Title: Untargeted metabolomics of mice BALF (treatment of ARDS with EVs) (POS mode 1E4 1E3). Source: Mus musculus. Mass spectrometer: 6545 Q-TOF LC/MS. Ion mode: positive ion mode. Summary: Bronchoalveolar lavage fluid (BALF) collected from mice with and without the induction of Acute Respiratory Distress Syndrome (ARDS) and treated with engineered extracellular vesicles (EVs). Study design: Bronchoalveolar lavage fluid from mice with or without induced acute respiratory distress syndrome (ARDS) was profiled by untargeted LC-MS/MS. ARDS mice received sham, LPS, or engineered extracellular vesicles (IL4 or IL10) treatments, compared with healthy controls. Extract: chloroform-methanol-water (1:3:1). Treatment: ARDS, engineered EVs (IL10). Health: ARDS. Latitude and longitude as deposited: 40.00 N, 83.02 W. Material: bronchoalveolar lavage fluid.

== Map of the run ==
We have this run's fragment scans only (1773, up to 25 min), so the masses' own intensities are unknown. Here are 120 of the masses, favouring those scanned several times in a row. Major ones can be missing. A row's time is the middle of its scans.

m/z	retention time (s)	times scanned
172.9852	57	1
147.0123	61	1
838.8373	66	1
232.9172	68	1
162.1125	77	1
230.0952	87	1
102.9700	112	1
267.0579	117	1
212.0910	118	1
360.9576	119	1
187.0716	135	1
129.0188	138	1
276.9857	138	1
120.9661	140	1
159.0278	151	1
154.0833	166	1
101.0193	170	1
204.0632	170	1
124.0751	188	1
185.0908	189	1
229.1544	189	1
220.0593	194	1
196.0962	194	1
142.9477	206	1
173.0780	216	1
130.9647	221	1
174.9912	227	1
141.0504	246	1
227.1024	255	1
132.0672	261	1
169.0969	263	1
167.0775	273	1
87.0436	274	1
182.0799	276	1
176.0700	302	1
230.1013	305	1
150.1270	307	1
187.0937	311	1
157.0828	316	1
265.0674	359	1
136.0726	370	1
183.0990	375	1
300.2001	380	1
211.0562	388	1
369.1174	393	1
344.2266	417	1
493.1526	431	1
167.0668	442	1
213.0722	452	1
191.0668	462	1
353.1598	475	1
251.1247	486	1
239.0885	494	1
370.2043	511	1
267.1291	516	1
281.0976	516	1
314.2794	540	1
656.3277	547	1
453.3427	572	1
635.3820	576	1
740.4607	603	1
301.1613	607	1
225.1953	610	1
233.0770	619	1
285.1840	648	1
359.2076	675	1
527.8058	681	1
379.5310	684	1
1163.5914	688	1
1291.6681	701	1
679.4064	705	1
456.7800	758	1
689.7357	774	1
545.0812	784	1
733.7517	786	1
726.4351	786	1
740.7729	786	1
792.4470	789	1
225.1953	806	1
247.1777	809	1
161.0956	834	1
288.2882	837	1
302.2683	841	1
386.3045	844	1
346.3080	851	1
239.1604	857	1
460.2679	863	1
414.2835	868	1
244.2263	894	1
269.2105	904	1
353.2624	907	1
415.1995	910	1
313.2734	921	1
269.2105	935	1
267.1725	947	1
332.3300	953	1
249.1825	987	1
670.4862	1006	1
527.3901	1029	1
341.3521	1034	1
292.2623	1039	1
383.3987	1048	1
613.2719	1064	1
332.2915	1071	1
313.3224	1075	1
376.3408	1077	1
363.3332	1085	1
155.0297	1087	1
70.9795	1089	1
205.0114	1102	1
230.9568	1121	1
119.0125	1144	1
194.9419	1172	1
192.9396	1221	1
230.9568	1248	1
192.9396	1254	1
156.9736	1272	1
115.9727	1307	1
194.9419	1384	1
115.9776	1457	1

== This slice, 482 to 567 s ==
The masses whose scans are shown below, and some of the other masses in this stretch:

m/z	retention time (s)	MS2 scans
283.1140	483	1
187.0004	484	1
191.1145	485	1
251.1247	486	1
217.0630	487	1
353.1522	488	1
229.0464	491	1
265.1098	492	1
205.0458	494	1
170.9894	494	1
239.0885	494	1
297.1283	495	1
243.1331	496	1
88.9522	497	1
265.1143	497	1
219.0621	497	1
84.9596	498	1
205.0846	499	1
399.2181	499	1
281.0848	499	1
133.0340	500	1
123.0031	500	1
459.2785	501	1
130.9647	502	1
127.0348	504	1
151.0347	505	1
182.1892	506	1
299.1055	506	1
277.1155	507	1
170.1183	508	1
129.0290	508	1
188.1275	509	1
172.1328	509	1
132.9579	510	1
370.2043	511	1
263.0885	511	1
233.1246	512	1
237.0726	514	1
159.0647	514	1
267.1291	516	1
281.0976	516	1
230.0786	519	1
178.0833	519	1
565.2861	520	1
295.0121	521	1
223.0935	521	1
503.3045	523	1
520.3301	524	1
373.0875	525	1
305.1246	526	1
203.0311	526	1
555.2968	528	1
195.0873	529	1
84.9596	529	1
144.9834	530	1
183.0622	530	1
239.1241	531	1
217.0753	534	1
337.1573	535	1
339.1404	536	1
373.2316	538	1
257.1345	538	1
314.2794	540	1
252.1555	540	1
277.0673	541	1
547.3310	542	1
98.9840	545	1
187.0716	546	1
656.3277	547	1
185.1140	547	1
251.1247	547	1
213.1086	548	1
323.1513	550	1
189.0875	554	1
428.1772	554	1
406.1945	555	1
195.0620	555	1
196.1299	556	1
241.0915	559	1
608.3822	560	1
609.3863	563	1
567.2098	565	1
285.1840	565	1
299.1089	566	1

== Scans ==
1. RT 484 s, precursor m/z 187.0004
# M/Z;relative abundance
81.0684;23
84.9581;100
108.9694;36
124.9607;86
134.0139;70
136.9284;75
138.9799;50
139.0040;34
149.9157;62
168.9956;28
Reads as inorganic or metal-containing ion. A better scan would help confirm this.

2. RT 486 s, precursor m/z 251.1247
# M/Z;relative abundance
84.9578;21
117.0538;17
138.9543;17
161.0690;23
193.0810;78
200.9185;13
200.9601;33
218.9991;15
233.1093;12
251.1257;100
Best ion formula, uncertain: C12H20NaO4+. A better scan would help confirm this. Much of the strong signal is not assigned to this ion.

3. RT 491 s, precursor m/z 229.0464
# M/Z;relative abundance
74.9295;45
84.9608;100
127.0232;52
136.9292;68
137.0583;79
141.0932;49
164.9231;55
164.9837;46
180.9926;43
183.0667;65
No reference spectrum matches. Formula: undetermined.

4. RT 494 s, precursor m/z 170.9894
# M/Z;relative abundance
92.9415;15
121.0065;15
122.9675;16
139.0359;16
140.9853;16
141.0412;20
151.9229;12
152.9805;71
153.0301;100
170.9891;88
Reads as inorganic or metal-containing ion. A better scan would help confirm this.

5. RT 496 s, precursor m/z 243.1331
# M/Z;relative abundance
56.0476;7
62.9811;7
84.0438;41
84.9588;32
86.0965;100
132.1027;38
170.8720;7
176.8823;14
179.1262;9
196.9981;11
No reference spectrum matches. Tentative formulas, best first: C11H19N2O4+ 0.53. The first would be C11H18N2O4 as [M+H]+. Assuming C11H19N2O4+: assigned product ions: 132.1027 C6H14NO2+, 86.0965 C5H12N+, 84.0438 C4H6NO+.

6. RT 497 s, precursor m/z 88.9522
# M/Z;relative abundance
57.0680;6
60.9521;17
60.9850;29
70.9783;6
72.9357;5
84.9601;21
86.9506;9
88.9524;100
Reads as inorganic or metal-containing ion.

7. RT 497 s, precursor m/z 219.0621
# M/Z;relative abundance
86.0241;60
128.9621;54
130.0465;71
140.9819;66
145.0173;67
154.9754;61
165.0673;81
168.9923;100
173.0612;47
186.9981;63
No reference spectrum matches. Formula: undetermined.

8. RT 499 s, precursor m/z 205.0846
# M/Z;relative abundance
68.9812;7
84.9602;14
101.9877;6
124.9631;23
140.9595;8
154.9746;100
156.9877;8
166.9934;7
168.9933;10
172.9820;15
Reads as inorganic or metal-containing ion.

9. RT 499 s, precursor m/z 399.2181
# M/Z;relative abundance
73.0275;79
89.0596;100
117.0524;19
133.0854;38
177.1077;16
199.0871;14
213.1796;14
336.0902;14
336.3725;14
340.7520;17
Likely formula C17H34O10 ([M+H]+, ion C17H35O10+). A better scan would help confirm this.
Fragment ions: 73.0275: C3H5O2+ | 89.0596: C4H9O2+ | 133.0854: C6H13O3+
Structure candidates for C17H34O10 [M+H]+, most likely first: O=COCCOCCOCCOCCOCCOCCOCCOCCO (in silico) 0.12 | O=C(O)CCOCCOCCOCCOCCOCCOCCOCCO 0.11 | not listed 0.77

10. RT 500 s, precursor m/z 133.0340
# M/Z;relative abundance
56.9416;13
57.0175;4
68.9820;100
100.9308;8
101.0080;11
Probably not a sample metabolite as such: magnesium adduct ion, MgC3H9O4+.

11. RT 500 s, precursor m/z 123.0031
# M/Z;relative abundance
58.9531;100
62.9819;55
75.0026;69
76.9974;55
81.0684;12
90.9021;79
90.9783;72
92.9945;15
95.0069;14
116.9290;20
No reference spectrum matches. Formula: undetermined. Losses from the precursor: CH2O2 to 76.9974, C2H4O2 to 62.9819.

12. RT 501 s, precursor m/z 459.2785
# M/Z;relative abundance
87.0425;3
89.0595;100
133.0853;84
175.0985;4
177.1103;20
[M+H]+ of C20H42O11, probably decaethylene glycol, OCCOCCOCCOCCOCCOCCOCCOCCOCCOCCO.
Fragment ions: 89.0595: C4H9O2+ | 133.0853: C6H13O3+ | 177.1103: C8H17O4+
Structure candidates for C20H42O11 [M+H]+, most likely first: decaethylene glycol, OCCOCCOCCOCCOCCOCCOCCOCCOCCOCCO 0.90 | not listed 0.10

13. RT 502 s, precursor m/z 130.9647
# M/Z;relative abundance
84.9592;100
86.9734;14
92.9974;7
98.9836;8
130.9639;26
Reads as inorganic or metal-containing ion.

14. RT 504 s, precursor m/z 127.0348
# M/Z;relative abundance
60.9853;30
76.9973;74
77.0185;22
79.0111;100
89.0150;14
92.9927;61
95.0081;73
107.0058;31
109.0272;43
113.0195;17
Probably not a sample metabolite as such: magnesium adduct ion, MgC3H7N2O2+.

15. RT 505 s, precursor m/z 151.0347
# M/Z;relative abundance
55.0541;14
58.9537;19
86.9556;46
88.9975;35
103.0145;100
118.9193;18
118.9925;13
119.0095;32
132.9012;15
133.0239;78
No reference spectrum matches. Formula: undetermined. Losses from the precursor: H2O to 133.0239, CH4O to 119.0095.

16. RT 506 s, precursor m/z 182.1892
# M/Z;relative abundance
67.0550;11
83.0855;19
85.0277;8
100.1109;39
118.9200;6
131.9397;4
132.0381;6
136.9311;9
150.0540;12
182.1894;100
Ion formula C12H24N+; adduct and structure open.
Fragment ions: 67.0550: C5H7+ | 83.0855: C6H11+ (loss of C6H13N) | 100.1109: C6H14N+ (loss of C6H10) | 182.1894: C12H24N+ precursor

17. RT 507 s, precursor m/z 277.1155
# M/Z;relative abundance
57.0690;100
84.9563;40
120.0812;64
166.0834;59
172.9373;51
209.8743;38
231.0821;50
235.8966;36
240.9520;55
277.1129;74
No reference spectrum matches. Formula: undetermined.

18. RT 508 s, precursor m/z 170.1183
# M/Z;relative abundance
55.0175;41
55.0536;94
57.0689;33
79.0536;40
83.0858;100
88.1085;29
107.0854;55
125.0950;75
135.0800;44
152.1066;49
Best ion formula, uncertain: C9H16NO2+.
Fragment ions: 55.0175: C3H3O+ | 55.0536: C4H7+ | 57.0689: C4H9+ | 79.0536: C6H7+ (loss of C3H9NO2) | 83.0858: C6H11+ (loss of C3H5NO2) | 107.0854: C8H11+ (loss of CH5NO2) | 125.0950: C8H13O+ (loss of CH3NO) | 135.0800: C9H11O+ (loss of H2O + NH3) | 152.1066: C9H14NO+ (loss of H2O)

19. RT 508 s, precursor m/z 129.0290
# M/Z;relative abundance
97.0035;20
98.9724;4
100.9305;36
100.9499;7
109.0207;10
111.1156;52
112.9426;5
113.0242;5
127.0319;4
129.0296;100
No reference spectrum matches. Formula: undetermined. Losses from the precursor: CH4O to 97.0035.

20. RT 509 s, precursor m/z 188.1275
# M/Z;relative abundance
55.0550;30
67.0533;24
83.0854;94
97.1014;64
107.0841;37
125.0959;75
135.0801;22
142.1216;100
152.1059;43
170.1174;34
Likely formula C9H17NO3 ([M+H]+, ion C9H18NO3+).
Fragment ions: 55.0550: C4H7+ | 67.0533: C5H7+ | 83.0854: C6H11+ | 97.1014: C7H13+ (loss of C2H5NO3) | 107.0841: C8H11+ | 125.0959: C8H13O+ (loss of CH5NO2) | 135.0801: C9H11O+ (loss of 2 H2O + NH3) | 142.1216: C8H16NO+ (loss of CH2O2) | 152.1059: C9H14NO+ (loss of 2 H2O) | 170.1174: C9H16NO2+ (loss of H2O)

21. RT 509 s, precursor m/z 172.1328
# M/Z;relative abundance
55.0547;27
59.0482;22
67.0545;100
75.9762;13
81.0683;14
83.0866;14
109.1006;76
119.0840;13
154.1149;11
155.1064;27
Ion formula C9H18NO2+; adduct and structure open.
Fragment ions: 55.0547: C4H7+ | 59.0482: C3H7O+ | 67.0545: C5H7+ | 83.0866: C6H11+ (loss of C3H7NO2) | 109.1006: C8H13+ (loss of CH5NO2) | 119.0840: C9H11+ (loss of 2 H2O + NH3) | 155.1064: C9H15O2+ (loss of NH3)

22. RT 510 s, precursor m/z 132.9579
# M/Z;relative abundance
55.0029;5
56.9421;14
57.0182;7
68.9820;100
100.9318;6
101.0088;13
Reads as inorganic or metal-containing ion.

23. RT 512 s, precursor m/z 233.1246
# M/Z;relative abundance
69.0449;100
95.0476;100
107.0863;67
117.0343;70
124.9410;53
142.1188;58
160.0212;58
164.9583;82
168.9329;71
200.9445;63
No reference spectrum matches. Formula: undetermined.

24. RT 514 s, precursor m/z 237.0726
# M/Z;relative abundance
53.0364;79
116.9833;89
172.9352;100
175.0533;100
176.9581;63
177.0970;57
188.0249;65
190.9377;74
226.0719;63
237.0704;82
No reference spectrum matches. Formula: undetermined.

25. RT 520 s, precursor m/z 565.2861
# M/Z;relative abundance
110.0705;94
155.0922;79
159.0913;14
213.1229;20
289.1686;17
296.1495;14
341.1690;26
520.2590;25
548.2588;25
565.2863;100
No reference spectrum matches. Tentative formulas, best first: C27H41N4O9+ 0.29. Losses from the precursor: NH3 to 548.2588.

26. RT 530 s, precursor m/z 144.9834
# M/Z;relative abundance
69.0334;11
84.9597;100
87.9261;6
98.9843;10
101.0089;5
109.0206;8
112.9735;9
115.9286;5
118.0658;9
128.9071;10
Reads as inorganic or metal-containing ion.

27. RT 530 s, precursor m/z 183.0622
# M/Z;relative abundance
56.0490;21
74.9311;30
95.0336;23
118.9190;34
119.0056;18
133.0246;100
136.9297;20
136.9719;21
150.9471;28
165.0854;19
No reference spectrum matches. Formula: undetermined.

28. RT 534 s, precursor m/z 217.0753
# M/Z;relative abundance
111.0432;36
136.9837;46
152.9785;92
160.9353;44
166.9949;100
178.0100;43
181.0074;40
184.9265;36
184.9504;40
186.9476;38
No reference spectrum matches. Formula: undetermined.

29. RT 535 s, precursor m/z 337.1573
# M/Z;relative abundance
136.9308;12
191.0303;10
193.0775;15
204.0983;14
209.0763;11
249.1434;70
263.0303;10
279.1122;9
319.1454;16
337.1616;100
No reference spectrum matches. Formula: undetermined. Losses from the precursor: H2O to 319.1454.

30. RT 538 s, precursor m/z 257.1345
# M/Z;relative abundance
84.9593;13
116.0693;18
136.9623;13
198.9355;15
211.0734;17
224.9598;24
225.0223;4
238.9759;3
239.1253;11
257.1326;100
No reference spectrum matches. Formula: undetermined. Losses from the precursor: H2O to 239.1253.

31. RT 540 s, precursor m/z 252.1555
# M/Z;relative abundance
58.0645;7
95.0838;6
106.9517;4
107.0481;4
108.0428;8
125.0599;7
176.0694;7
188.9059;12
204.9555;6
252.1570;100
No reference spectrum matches. Formula: undetermined.

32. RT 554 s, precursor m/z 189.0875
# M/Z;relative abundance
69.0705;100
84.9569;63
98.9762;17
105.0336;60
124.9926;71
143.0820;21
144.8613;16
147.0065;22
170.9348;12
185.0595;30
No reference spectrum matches. Formula: undetermined. Losses from the precursor: CH2O2 to 143.0820.

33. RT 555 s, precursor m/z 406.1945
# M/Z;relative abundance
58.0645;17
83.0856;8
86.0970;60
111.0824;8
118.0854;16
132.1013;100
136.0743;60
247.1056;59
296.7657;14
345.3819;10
Best ion formula, uncertain: C20H28N3O6+.
Fragment ions: 58.0645: C3H8N+ | 83.0856: C6H11+ | 86.0970: C5H12N+ | 118.0854: C5H12NO2+ | 132.1013: C6H14NO2+ | 136.0743: C8H10NO+ | 247.1056: C13H15N2O3+

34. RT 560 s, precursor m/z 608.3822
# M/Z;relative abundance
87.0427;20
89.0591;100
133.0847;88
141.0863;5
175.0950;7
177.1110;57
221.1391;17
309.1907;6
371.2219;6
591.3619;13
[M+NH4]+ of C26H54O14. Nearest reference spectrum HO-PEG13-OH, OCCOCCOCCOCCOCCOCCOCCOCCOCCOCCOCCOCCOCCO; the fit is partial, so an isomer is as likely.
Fragment ions: 87.0427: C4H7O2+ | 89.0591: C4H9O2+ | 133.0847: C6H13O3+ | 177.1110: C8H17O4+ | 221.1391: C10H21O5+ | 309.1907: C14H29O7+

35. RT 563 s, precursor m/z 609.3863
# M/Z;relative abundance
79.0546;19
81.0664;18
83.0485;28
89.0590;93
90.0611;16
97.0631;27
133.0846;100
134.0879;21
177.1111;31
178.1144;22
[M+NH4]+ of C26H54O14, probably HO-PEG13-OH, OCCOCCOCCOCCOCCOCCOCCOCCOCCOCCOCCOCCOCCO. The selected precursor is its M+1 isotope peak.

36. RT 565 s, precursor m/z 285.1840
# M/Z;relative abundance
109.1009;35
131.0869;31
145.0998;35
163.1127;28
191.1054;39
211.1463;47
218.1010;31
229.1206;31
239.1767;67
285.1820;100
Ion formula C19H25O2+; adduct and structure open.

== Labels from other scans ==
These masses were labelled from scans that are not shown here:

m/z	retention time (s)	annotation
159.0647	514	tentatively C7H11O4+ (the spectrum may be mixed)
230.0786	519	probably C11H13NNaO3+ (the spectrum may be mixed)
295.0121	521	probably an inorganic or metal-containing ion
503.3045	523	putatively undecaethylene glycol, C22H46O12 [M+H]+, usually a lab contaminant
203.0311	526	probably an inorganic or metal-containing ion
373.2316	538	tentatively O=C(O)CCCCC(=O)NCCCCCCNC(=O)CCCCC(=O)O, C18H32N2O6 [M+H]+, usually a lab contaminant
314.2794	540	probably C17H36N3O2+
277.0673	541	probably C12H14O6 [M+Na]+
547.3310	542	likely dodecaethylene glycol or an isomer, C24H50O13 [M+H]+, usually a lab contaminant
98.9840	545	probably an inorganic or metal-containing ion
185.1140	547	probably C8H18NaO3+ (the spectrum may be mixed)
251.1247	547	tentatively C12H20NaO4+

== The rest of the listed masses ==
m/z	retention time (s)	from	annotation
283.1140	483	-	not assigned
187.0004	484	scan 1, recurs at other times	probably an inorganic or metal-containing ion (perhaps background, or a peak's tail)
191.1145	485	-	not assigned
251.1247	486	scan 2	tentatively C12H20NaO4+ (the spectrum may be mixed)
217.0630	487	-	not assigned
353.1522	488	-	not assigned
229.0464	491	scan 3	not assigned
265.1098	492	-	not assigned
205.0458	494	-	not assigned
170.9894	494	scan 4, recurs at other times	probably an inorganic or metal-containing ion (perhaps background, or a peak's tail)
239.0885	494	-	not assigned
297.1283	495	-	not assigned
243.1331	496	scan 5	not assigned
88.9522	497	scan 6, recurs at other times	probably an inorganic or metal-containing ion (perhaps background, or a peak's tail)
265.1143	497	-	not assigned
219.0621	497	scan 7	not assigned
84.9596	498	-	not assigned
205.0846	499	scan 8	probably an inorganic or metal-containing ion
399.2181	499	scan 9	probably C17H34O10 [M+H]+
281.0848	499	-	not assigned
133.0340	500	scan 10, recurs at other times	probably a magnesium adduct ion (perhaps background, or a peak's tail)
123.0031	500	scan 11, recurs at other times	not assigned (perhaps background, or a peak's tail)
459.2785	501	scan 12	likely decaethylene glycol, C20H42O11 [M+H]+, usually a lab contaminant
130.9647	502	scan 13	probably an inorganic or metal-containing ion
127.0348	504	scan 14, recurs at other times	probably a magnesium adduct ion (perhaps background, or a peak's tail)
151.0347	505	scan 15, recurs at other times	not assigned (perhaps background, or a peak's tail)
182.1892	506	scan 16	C12H24N+
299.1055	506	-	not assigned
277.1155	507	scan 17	not assigned
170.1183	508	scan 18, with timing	probably [M+H-H2O]+ of the molecule that gives 188.1275 (C9H17NO3)
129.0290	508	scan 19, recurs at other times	not assigned (perhaps background, or a peak's tail)
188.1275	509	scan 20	probably C9H17NO3 [M+H]+
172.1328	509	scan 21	C9H18NO2+
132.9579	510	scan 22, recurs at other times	probably an inorganic or metal-containing ion (perhaps background, or a peak's tail)
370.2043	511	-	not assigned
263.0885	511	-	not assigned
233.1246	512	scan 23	not assigned
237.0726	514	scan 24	not assigned
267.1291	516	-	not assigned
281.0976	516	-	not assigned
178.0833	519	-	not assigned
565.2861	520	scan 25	not assigned
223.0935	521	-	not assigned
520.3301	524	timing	probably [M+NH4]+ of the molecule that gives 503.3045 (putatively undecaethylene glycol), usually a lab contaminant
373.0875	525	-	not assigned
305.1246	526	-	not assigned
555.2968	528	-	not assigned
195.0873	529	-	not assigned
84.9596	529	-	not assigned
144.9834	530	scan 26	probably an inorganic or metal-containing ion
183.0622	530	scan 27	not assigned
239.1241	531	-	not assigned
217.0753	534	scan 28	not assigned
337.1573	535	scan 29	not assigned
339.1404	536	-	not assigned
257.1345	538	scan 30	not assigned
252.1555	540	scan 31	not assigned
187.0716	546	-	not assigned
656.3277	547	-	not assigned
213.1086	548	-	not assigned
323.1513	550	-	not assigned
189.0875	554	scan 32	not assigned
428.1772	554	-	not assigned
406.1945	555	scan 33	tentatively C20H28N3O6+
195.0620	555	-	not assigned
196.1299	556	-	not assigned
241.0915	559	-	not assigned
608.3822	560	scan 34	tentatively HO-PEG13-OH or an isomer, C26H54O14 [M+NH4]+, usually a lab contaminant
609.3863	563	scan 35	perhaps an isotope peak of C26H58NO14+
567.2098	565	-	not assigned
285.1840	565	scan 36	probably C19H25O2+
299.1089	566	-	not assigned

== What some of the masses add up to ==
- At 509 s, 2 masses probably come from one molecule, C9H17NO3: 188.1275 [M+H]+ and 170.1183 [M+H-H2O]+.
- At 523 s, 2 masses probably come from one molecule, putatively undecaethylene glycol (C22H46O12), usually a lab contaminant: 503.3045 [M+H]+ and 520.3301 [M+NH4]+.